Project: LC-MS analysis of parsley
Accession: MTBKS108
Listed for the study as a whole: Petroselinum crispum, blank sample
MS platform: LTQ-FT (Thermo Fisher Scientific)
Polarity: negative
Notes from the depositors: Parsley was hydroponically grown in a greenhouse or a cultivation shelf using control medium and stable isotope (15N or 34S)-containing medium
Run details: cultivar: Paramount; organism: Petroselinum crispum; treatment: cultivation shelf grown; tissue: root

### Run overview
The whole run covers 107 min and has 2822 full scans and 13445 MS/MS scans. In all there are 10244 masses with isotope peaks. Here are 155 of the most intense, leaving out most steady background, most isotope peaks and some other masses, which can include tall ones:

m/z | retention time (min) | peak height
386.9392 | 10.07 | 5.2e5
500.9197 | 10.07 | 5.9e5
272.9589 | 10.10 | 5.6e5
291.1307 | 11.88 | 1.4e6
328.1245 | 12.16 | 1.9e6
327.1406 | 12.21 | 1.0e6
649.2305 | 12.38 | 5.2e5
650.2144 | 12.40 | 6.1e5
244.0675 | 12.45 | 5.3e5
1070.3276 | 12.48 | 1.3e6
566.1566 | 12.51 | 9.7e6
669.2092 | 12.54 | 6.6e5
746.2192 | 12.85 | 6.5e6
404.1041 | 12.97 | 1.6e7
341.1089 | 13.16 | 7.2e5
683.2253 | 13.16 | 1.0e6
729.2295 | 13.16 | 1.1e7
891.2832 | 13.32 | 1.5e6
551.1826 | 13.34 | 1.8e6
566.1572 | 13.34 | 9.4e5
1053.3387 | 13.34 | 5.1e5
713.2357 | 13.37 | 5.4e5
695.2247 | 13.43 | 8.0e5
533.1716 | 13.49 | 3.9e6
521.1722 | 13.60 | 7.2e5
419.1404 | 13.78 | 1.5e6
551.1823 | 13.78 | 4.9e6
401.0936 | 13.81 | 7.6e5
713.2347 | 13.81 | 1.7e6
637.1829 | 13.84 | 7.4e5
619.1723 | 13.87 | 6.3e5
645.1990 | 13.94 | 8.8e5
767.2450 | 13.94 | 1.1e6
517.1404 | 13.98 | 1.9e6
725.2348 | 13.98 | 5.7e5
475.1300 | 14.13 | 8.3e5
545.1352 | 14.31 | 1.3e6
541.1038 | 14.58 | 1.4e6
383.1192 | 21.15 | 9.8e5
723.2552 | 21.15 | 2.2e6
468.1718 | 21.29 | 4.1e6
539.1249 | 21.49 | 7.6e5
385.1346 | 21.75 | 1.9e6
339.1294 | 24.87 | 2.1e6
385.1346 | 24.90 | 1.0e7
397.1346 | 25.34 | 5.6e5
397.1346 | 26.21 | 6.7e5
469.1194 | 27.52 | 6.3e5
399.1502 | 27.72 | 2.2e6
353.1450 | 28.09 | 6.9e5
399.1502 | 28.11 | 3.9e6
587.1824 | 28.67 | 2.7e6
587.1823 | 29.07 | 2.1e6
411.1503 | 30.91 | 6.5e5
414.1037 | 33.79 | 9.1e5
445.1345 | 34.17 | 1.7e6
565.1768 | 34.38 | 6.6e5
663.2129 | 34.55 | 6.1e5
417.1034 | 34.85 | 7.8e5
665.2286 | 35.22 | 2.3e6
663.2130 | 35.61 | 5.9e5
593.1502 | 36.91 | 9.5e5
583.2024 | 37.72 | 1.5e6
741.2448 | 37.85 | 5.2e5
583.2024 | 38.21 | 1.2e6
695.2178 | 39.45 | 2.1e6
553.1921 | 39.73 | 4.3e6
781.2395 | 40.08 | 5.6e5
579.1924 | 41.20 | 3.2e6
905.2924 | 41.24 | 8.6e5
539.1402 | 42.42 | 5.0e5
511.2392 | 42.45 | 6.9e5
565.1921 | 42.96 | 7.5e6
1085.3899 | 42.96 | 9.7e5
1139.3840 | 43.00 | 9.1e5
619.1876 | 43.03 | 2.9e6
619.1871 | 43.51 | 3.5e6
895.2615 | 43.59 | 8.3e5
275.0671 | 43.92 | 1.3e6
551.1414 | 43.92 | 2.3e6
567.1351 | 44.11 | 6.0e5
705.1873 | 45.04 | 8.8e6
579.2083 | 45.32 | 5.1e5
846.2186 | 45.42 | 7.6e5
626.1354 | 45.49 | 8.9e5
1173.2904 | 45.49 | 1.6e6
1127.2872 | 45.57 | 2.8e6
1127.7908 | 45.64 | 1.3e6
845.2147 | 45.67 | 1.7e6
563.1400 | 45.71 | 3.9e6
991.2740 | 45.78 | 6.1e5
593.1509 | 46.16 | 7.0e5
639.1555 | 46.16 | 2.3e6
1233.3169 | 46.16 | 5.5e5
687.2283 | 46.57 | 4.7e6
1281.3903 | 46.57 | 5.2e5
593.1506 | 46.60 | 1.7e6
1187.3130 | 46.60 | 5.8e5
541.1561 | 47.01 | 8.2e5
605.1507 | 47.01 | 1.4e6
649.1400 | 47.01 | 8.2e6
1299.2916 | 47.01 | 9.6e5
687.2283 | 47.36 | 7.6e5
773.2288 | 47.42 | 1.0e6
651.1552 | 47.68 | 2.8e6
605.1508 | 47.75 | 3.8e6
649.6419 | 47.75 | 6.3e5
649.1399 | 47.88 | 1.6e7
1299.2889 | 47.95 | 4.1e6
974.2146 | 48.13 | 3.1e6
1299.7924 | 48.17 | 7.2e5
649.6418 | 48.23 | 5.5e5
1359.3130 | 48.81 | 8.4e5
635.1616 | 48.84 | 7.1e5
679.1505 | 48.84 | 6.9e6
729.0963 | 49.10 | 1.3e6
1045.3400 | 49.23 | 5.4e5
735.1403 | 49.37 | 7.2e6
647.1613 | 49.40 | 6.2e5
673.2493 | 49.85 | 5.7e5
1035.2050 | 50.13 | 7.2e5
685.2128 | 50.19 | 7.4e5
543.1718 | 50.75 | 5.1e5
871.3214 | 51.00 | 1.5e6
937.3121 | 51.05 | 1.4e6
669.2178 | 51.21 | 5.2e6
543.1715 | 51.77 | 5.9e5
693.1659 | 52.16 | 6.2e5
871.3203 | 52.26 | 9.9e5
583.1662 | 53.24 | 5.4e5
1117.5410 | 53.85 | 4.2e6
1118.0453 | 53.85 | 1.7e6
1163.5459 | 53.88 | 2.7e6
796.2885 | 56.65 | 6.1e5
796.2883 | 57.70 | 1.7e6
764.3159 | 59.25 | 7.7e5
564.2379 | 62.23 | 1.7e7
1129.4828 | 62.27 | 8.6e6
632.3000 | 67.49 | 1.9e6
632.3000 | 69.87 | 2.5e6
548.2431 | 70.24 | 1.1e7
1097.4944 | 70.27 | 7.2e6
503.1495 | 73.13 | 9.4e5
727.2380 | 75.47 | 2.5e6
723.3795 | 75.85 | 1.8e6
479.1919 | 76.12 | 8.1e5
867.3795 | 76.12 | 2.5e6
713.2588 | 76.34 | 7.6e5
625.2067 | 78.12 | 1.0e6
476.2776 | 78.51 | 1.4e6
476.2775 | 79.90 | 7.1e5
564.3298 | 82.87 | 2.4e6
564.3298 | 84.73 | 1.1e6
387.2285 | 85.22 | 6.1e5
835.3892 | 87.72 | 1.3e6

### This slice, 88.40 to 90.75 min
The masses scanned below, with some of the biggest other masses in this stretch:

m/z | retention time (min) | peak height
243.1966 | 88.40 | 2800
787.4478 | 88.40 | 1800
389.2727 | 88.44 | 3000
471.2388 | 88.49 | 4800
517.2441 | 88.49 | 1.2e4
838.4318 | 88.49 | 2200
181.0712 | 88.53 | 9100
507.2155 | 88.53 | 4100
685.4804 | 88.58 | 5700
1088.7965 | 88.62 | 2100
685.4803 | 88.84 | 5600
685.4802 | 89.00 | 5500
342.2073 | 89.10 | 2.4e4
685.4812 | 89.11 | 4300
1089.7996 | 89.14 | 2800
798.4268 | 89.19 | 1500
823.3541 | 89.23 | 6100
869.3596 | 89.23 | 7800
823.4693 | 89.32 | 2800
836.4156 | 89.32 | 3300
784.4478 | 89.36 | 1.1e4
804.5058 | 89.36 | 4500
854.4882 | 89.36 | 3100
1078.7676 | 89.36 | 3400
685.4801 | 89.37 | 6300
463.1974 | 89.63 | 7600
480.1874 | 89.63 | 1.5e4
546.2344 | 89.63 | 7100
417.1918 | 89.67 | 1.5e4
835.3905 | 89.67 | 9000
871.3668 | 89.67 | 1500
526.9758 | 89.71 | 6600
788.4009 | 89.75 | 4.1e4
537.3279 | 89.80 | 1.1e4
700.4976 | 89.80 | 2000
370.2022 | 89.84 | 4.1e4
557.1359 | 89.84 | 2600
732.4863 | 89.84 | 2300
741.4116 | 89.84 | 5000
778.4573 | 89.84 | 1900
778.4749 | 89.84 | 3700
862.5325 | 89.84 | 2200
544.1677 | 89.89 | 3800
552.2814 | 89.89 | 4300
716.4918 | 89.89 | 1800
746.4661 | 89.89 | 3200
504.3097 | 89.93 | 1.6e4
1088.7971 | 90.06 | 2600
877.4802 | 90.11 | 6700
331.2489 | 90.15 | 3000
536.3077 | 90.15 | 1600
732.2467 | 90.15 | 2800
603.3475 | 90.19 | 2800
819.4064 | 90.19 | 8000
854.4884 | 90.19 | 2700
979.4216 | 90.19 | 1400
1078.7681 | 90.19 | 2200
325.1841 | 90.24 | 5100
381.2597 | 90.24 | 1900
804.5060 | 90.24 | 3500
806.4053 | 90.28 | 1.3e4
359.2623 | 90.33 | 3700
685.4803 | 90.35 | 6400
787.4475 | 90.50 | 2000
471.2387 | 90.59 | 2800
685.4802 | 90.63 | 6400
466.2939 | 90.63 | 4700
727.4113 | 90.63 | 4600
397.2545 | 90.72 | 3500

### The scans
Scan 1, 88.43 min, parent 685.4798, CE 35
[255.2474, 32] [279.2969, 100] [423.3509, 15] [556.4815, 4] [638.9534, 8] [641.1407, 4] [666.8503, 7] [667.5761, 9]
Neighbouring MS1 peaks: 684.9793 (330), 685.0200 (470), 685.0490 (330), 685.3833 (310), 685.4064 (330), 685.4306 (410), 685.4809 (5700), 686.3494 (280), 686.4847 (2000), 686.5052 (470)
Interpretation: Tentative composition C38H70O8P-. A better scan would help confirm this. Much of the strong signal is not assigned to this ion.

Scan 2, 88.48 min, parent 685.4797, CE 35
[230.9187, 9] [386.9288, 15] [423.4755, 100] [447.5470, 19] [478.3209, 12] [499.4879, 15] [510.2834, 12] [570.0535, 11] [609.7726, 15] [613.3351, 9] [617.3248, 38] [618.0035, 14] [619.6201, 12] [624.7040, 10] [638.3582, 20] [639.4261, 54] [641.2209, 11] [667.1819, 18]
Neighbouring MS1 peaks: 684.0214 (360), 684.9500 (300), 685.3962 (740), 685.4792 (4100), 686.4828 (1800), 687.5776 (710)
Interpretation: Tentative composition C38H70O8P-. A better scan would help confirm this. Much of the strong signal is not assigned to this ion.

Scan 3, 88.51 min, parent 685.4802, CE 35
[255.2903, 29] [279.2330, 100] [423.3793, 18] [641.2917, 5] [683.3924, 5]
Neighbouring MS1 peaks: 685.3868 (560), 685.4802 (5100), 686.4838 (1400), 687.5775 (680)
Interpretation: C38H70O8P-; most likely C38H71O8P as [M-H]-. No structure assigned. Likely class: Glycerophospholipids.
Peaks: 279.2330 C18H31O2-

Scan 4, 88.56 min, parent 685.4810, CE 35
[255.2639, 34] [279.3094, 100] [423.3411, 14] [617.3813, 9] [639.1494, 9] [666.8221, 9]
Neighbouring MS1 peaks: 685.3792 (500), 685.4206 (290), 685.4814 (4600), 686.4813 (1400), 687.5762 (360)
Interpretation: Tentative composition C38H70O8P-. A better scan would help confirm this. Much of the strong signal is not assigned to this ion.

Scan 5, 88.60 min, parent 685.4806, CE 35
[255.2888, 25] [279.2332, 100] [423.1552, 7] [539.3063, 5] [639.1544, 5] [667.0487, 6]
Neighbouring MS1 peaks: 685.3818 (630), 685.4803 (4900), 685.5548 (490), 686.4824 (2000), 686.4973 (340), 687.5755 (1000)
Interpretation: Tentatively CCCCCC=CCC=CCCCCCCCC(=O)OC(COC(=O)CCCCCCCCCCCCCCC)COP(=O)(O)OC or a related isomer (C38H71O8P, [M-H]-). A better scan would help confirm this.
Peaks: 279.2332 C18H31O2-

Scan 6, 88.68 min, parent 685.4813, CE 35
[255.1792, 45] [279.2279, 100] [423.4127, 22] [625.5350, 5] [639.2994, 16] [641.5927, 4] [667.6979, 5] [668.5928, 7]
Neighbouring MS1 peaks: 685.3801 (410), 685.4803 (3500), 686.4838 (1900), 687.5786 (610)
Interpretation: Tentative composition C38H70O8P-. Much of the strong signal is not assigned to this ion.

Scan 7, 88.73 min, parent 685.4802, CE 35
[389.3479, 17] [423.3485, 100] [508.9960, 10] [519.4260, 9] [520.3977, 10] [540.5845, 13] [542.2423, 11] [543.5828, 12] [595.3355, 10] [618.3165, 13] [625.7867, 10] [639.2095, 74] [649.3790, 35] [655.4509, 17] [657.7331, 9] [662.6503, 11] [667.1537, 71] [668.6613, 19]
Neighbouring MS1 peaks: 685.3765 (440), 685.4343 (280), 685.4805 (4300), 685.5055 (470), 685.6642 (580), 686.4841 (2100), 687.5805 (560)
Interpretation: Tentative composition C38H70O8P-. A better scan would help confirm this. Much of the strong signal is not assigned to this ion.

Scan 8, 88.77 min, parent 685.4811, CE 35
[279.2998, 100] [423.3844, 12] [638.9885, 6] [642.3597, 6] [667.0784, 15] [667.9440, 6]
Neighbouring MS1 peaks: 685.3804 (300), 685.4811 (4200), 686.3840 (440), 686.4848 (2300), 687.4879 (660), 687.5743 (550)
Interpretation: Composition C38H70O8P-; not identified further. A better scan would help confirm this. Much of the strong signal is not assigned to this ion.

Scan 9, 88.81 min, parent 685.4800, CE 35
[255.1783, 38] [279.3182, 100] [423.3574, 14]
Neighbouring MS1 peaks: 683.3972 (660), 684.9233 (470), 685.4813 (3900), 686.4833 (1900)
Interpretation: Composition C38H70O8P-; not identified further. A better scan would help confirm this. Much of the strong signal is not assigned to this ion.

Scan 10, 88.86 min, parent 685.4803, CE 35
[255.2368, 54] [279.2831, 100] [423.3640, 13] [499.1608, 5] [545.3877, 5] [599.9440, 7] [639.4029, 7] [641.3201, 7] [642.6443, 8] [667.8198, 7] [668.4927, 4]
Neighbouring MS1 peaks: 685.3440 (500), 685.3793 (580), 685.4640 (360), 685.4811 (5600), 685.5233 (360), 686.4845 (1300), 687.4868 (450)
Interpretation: Tentative composition C38H70O8P-. A better scan would help confirm this. Much of the strong signal is not assigned to this ion.

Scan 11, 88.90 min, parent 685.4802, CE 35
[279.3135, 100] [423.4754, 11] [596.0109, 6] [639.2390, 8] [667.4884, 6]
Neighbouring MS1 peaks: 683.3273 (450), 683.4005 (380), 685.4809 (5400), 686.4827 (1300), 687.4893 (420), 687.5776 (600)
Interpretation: Tentative composition C38H70O8P-. A better scan would help confirm this. Much of the strong signal is not assigned to this ion.

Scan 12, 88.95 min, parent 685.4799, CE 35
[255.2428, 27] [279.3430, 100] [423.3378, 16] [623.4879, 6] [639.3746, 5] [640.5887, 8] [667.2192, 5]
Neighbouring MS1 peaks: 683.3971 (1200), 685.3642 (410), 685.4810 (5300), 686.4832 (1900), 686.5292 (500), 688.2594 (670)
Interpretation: Tentative composition C38H70O8P-. A better scan would help confirm this. Much of the strong signal is not assigned to this ion.

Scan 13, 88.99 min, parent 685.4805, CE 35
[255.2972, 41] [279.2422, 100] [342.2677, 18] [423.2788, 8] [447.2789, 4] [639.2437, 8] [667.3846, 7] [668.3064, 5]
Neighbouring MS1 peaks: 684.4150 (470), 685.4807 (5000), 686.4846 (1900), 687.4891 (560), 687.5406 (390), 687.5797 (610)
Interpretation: Tentative composition C38H70O8P-. A better scan would help confirm this. Much of the strong signal is not assigned to this ion.

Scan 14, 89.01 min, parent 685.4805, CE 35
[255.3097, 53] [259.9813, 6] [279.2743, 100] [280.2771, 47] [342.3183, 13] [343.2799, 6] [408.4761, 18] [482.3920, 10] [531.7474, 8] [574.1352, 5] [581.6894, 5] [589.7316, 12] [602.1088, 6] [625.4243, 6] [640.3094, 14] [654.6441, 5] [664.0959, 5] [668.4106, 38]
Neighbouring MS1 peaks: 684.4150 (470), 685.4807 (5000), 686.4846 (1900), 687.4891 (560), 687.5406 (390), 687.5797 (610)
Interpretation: Tentative composition C38H70O8P-. Much of the strong signal is not assigned to this ion.

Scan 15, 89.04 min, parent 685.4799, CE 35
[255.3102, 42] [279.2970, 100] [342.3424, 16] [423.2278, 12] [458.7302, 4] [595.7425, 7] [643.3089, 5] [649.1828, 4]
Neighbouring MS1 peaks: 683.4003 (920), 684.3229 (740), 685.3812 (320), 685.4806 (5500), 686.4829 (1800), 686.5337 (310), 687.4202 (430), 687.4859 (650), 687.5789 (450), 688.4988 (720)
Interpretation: Composition C38H70O8P-; not identified further. A better scan would help confirm this. Much of the strong signal is not assigned to this ion.

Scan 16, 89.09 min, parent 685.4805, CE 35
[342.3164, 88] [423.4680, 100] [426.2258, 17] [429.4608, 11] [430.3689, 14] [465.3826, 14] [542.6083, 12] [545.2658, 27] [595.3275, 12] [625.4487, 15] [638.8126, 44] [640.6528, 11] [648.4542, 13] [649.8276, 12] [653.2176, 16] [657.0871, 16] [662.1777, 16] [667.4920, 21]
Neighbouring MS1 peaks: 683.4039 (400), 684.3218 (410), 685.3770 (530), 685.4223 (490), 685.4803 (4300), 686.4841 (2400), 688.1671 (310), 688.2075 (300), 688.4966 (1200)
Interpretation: Composition C38H70O8P-; not identified further. A better scan would help confirm this.

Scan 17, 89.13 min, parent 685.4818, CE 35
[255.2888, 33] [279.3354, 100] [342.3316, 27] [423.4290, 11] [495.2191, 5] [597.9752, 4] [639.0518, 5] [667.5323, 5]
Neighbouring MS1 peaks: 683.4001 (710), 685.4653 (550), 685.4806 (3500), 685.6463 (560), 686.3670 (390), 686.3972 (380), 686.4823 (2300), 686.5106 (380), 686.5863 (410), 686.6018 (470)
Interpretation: Composition C38H70O8P-; not identified further. A better scan would help confirm this. Much of the strong signal is not assigned to this ion.

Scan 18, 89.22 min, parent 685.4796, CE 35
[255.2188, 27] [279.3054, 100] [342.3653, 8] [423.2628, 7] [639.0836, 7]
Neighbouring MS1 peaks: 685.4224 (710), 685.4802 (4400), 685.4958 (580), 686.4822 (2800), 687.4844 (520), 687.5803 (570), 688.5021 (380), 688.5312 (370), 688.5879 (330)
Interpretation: C38H70O8P-; most likely C38H71O8P as [M-H]-. No structure assigned. Likely class: Glycerophospholipids. A better scan would help confirm this.
Candidates for C38H71O8P [M-H]-, with the chance of each: CCCCCC=CCC=CCCCCCCCC(=O)OCC(COP(=O)(O)OC)OC(=O)CCCCCCCCCCCCCCC (in silico) 12%; CCCCCCC=CCCCCCCCC(=O)OCC(COP(=O)(O)OC)OC(=O)CCCCCCCC=CCCCCCCCC 10%; CCCCCCCC=CCCCCCCCC(=O)OCC(COP(=O)(O)OC)OC(=O)CCCCCCCC=CCCCCCCC 3%; not listed 75%
Peaks: 279.3054 C20H39-

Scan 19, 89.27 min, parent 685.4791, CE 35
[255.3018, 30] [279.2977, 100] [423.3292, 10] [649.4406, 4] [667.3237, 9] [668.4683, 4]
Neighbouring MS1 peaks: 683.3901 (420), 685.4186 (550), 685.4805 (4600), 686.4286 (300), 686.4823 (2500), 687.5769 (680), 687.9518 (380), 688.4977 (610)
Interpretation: Tentative composition C38H70O8P-. A better scan would help confirm this. Much of the strong signal is not assigned to this ion.

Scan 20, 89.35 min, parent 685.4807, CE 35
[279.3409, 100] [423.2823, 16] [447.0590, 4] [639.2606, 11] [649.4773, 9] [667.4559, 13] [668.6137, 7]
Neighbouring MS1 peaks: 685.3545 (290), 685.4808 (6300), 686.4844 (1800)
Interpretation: Tentative composition C38H70O8P-. A better scan would help confirm this. Much of the strong signal is not assigned to this ion.

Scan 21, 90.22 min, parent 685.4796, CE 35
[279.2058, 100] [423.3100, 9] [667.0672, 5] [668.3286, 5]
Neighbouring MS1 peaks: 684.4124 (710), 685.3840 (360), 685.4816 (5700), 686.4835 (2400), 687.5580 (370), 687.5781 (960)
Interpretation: Tentative composition C38H70O8P-. A better scan would help confirm this. Much of the strong signal is not assigned to this ion.

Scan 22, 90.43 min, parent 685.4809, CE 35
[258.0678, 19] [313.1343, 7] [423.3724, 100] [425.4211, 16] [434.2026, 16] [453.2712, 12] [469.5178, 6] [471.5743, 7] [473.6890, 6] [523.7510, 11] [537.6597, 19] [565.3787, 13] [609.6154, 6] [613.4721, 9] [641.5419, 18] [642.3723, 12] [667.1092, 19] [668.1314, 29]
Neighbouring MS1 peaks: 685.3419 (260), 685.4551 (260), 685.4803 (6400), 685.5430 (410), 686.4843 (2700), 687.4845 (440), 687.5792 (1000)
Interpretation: Tentative composition C38H70O8P-. A better scan would help confirm this.

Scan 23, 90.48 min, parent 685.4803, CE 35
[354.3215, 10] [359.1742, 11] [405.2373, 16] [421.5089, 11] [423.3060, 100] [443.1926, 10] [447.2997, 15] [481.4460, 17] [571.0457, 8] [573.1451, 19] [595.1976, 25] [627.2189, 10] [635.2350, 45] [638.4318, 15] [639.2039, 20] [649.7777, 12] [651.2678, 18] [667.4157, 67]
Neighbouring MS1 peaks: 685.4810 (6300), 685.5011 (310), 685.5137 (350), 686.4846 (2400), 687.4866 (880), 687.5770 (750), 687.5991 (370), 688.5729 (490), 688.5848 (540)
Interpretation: Tentative composition C38H70O8P-. A better scan would help confirm this. Much of the strong signal is not assigned to this ion.

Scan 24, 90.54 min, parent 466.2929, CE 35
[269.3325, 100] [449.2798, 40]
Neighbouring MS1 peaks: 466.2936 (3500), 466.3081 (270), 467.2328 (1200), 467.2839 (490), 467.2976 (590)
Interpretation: Tentative composition C22H45NO7P-. A better scan would help confirm this.

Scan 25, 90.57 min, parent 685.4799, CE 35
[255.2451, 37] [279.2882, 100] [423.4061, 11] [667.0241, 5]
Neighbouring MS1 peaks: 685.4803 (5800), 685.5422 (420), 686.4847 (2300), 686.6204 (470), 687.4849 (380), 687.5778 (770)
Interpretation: Tentative composition C38H70O8P-. A better scan would help confirm this. Much of the strong signal is not assigned to this ion.

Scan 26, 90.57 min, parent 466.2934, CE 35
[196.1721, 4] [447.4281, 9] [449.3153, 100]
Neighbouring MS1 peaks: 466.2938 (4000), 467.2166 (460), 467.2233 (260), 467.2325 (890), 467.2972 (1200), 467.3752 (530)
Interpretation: Tentative composition C22H45NO7P-. Much of the strong signal is not assigned to this ion.

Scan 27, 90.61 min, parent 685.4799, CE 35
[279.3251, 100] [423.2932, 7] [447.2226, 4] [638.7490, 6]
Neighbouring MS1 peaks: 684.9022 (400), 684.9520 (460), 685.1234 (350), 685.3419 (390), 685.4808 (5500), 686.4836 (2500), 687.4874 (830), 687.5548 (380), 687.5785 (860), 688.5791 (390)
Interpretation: Tentative composition C38H70O8P-. A better scan would help confirm this. Much of the strong signal is not assigned to this ion.

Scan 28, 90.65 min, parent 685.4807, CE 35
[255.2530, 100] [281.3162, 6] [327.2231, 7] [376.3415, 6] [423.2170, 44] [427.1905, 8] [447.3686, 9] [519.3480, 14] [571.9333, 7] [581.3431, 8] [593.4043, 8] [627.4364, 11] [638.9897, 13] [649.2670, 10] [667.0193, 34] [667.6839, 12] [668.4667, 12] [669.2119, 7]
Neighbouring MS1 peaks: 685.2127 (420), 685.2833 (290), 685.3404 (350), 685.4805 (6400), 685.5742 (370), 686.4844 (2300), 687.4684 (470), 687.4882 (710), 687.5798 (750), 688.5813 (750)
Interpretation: Tentative composition C38H70O8P-. Much of the strong signal is not assigned to this ion.

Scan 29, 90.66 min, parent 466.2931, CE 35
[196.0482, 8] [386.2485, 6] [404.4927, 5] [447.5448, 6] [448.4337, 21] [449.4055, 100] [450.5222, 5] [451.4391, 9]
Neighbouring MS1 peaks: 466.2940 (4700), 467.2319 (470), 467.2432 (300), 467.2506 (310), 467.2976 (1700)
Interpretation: Tentative composition C22H45NO7P-. A better scan would help confirm this. Much of the strong signal is not assigned to this ion.

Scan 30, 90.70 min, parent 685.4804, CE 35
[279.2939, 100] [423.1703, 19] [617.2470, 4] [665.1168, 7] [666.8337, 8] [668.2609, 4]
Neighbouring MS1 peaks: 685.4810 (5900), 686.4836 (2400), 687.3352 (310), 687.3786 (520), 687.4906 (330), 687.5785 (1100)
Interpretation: Tentative composition C38H70O8P-. A better scan would help confirm this. Much of the strong signal is not assigned to this ion.

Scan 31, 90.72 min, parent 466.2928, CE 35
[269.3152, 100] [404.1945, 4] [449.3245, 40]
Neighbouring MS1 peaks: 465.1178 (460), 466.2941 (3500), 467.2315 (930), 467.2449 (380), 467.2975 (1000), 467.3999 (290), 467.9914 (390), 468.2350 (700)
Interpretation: Tentative composition C22H45NO7P-. A better scan would help confirm this.

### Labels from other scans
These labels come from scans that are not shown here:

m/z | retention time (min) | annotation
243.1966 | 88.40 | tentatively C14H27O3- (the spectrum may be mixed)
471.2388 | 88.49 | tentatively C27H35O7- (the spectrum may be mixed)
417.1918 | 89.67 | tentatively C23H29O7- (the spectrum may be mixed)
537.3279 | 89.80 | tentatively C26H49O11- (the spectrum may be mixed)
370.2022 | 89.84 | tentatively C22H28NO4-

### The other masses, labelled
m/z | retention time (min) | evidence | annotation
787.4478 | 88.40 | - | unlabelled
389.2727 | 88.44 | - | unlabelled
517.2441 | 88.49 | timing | probably [M+HCOO]- of the molecule that gives 471.2388 (tentatively C27H36O7)
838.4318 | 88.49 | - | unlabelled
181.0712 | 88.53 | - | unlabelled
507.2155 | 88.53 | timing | probably [M+Cl]- of the molecule that gives 471.2388 (tentatively C27H36O7)
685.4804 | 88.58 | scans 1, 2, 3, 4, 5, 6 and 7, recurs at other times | tentatively CCCCCC=CCC=CCCCCCCCC(=O)OC(COC(=O)CCCCCCCCCCCCCCC)COP(=O)(O)OC or an isomer, C38H71O8P [M-H]- (perhaps background, or a peak's tail)
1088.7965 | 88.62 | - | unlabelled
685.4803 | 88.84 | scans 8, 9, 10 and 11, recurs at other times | probably C38H70O8P- (the spectrum may be mixed) (perhaps background, or a peak's tail)
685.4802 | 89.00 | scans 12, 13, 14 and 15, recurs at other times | tentatively C38H70O8P- (the spectrum may be mixed) (perhaps background, or a peak's tail)
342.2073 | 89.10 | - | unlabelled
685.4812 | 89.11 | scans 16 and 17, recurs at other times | probably C38H70O8P- (perhaps background, or a peak's tail)
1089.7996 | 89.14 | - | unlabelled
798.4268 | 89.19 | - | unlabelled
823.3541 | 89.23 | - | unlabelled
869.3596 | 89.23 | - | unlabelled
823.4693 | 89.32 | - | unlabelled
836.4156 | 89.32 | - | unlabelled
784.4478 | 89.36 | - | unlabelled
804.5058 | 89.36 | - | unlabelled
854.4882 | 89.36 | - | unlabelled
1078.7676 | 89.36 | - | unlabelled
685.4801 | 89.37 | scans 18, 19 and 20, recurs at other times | probably C38H71O8P [M-H]- (perhaps background, or a peak's tail)
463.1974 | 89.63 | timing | probably [M+HCOO]- of the molecule that gives 417.1918 (tentatively C23H30O7)
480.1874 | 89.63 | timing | probably [M+NO3]- of the molecule that gives 417.1918 (tentatively C23H30O7)
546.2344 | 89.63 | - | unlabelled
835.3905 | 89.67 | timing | probably [2M-H]- of the molecule that gives 417.1918 (tentatively C23H30O7)
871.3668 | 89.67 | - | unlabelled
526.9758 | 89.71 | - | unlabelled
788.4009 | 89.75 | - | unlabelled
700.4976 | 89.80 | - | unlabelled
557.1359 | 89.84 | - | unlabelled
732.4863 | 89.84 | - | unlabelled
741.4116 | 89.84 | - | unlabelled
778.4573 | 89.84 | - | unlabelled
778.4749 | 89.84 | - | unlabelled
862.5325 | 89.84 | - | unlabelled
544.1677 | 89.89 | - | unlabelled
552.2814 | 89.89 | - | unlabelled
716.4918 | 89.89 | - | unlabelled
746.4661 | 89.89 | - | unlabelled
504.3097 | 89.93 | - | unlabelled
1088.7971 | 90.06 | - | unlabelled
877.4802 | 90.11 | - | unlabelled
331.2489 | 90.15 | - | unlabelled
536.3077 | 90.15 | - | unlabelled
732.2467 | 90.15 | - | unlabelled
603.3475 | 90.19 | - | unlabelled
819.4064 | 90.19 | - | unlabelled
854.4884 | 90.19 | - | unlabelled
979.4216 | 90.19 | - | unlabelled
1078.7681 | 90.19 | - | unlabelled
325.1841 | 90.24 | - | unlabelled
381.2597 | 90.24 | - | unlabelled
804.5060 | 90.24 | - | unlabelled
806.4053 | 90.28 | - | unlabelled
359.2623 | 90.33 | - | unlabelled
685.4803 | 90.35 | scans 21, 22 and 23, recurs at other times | tentatively C38H70O8P- (the spectrum may be mixed) (perhaps background, or a peak's tail)
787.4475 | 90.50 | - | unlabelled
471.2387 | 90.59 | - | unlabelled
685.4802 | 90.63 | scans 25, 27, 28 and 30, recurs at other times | tentatively C38H70O8P- (the spectrum may be mixed) (perhaps background, or a peak's tail)
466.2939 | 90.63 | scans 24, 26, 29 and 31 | tentatively C22H45NO7P-
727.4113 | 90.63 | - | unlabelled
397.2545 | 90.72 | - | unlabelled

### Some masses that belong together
- At 88.49 min, 3 masses probably come from one molecule, C27H36O7: 471.2388 [M-H]-, 517.2441 [M+HCOO]- and 507.2155 [M+Cl]-.
- At 89.67 min, 4 masses probably come from one molecule, C23H30O7: 417.1918 [M-H]-, 463.1974 [M+HCOO]-, 480.1874 [M+NO3]- and 835.3905 [2M-H]-.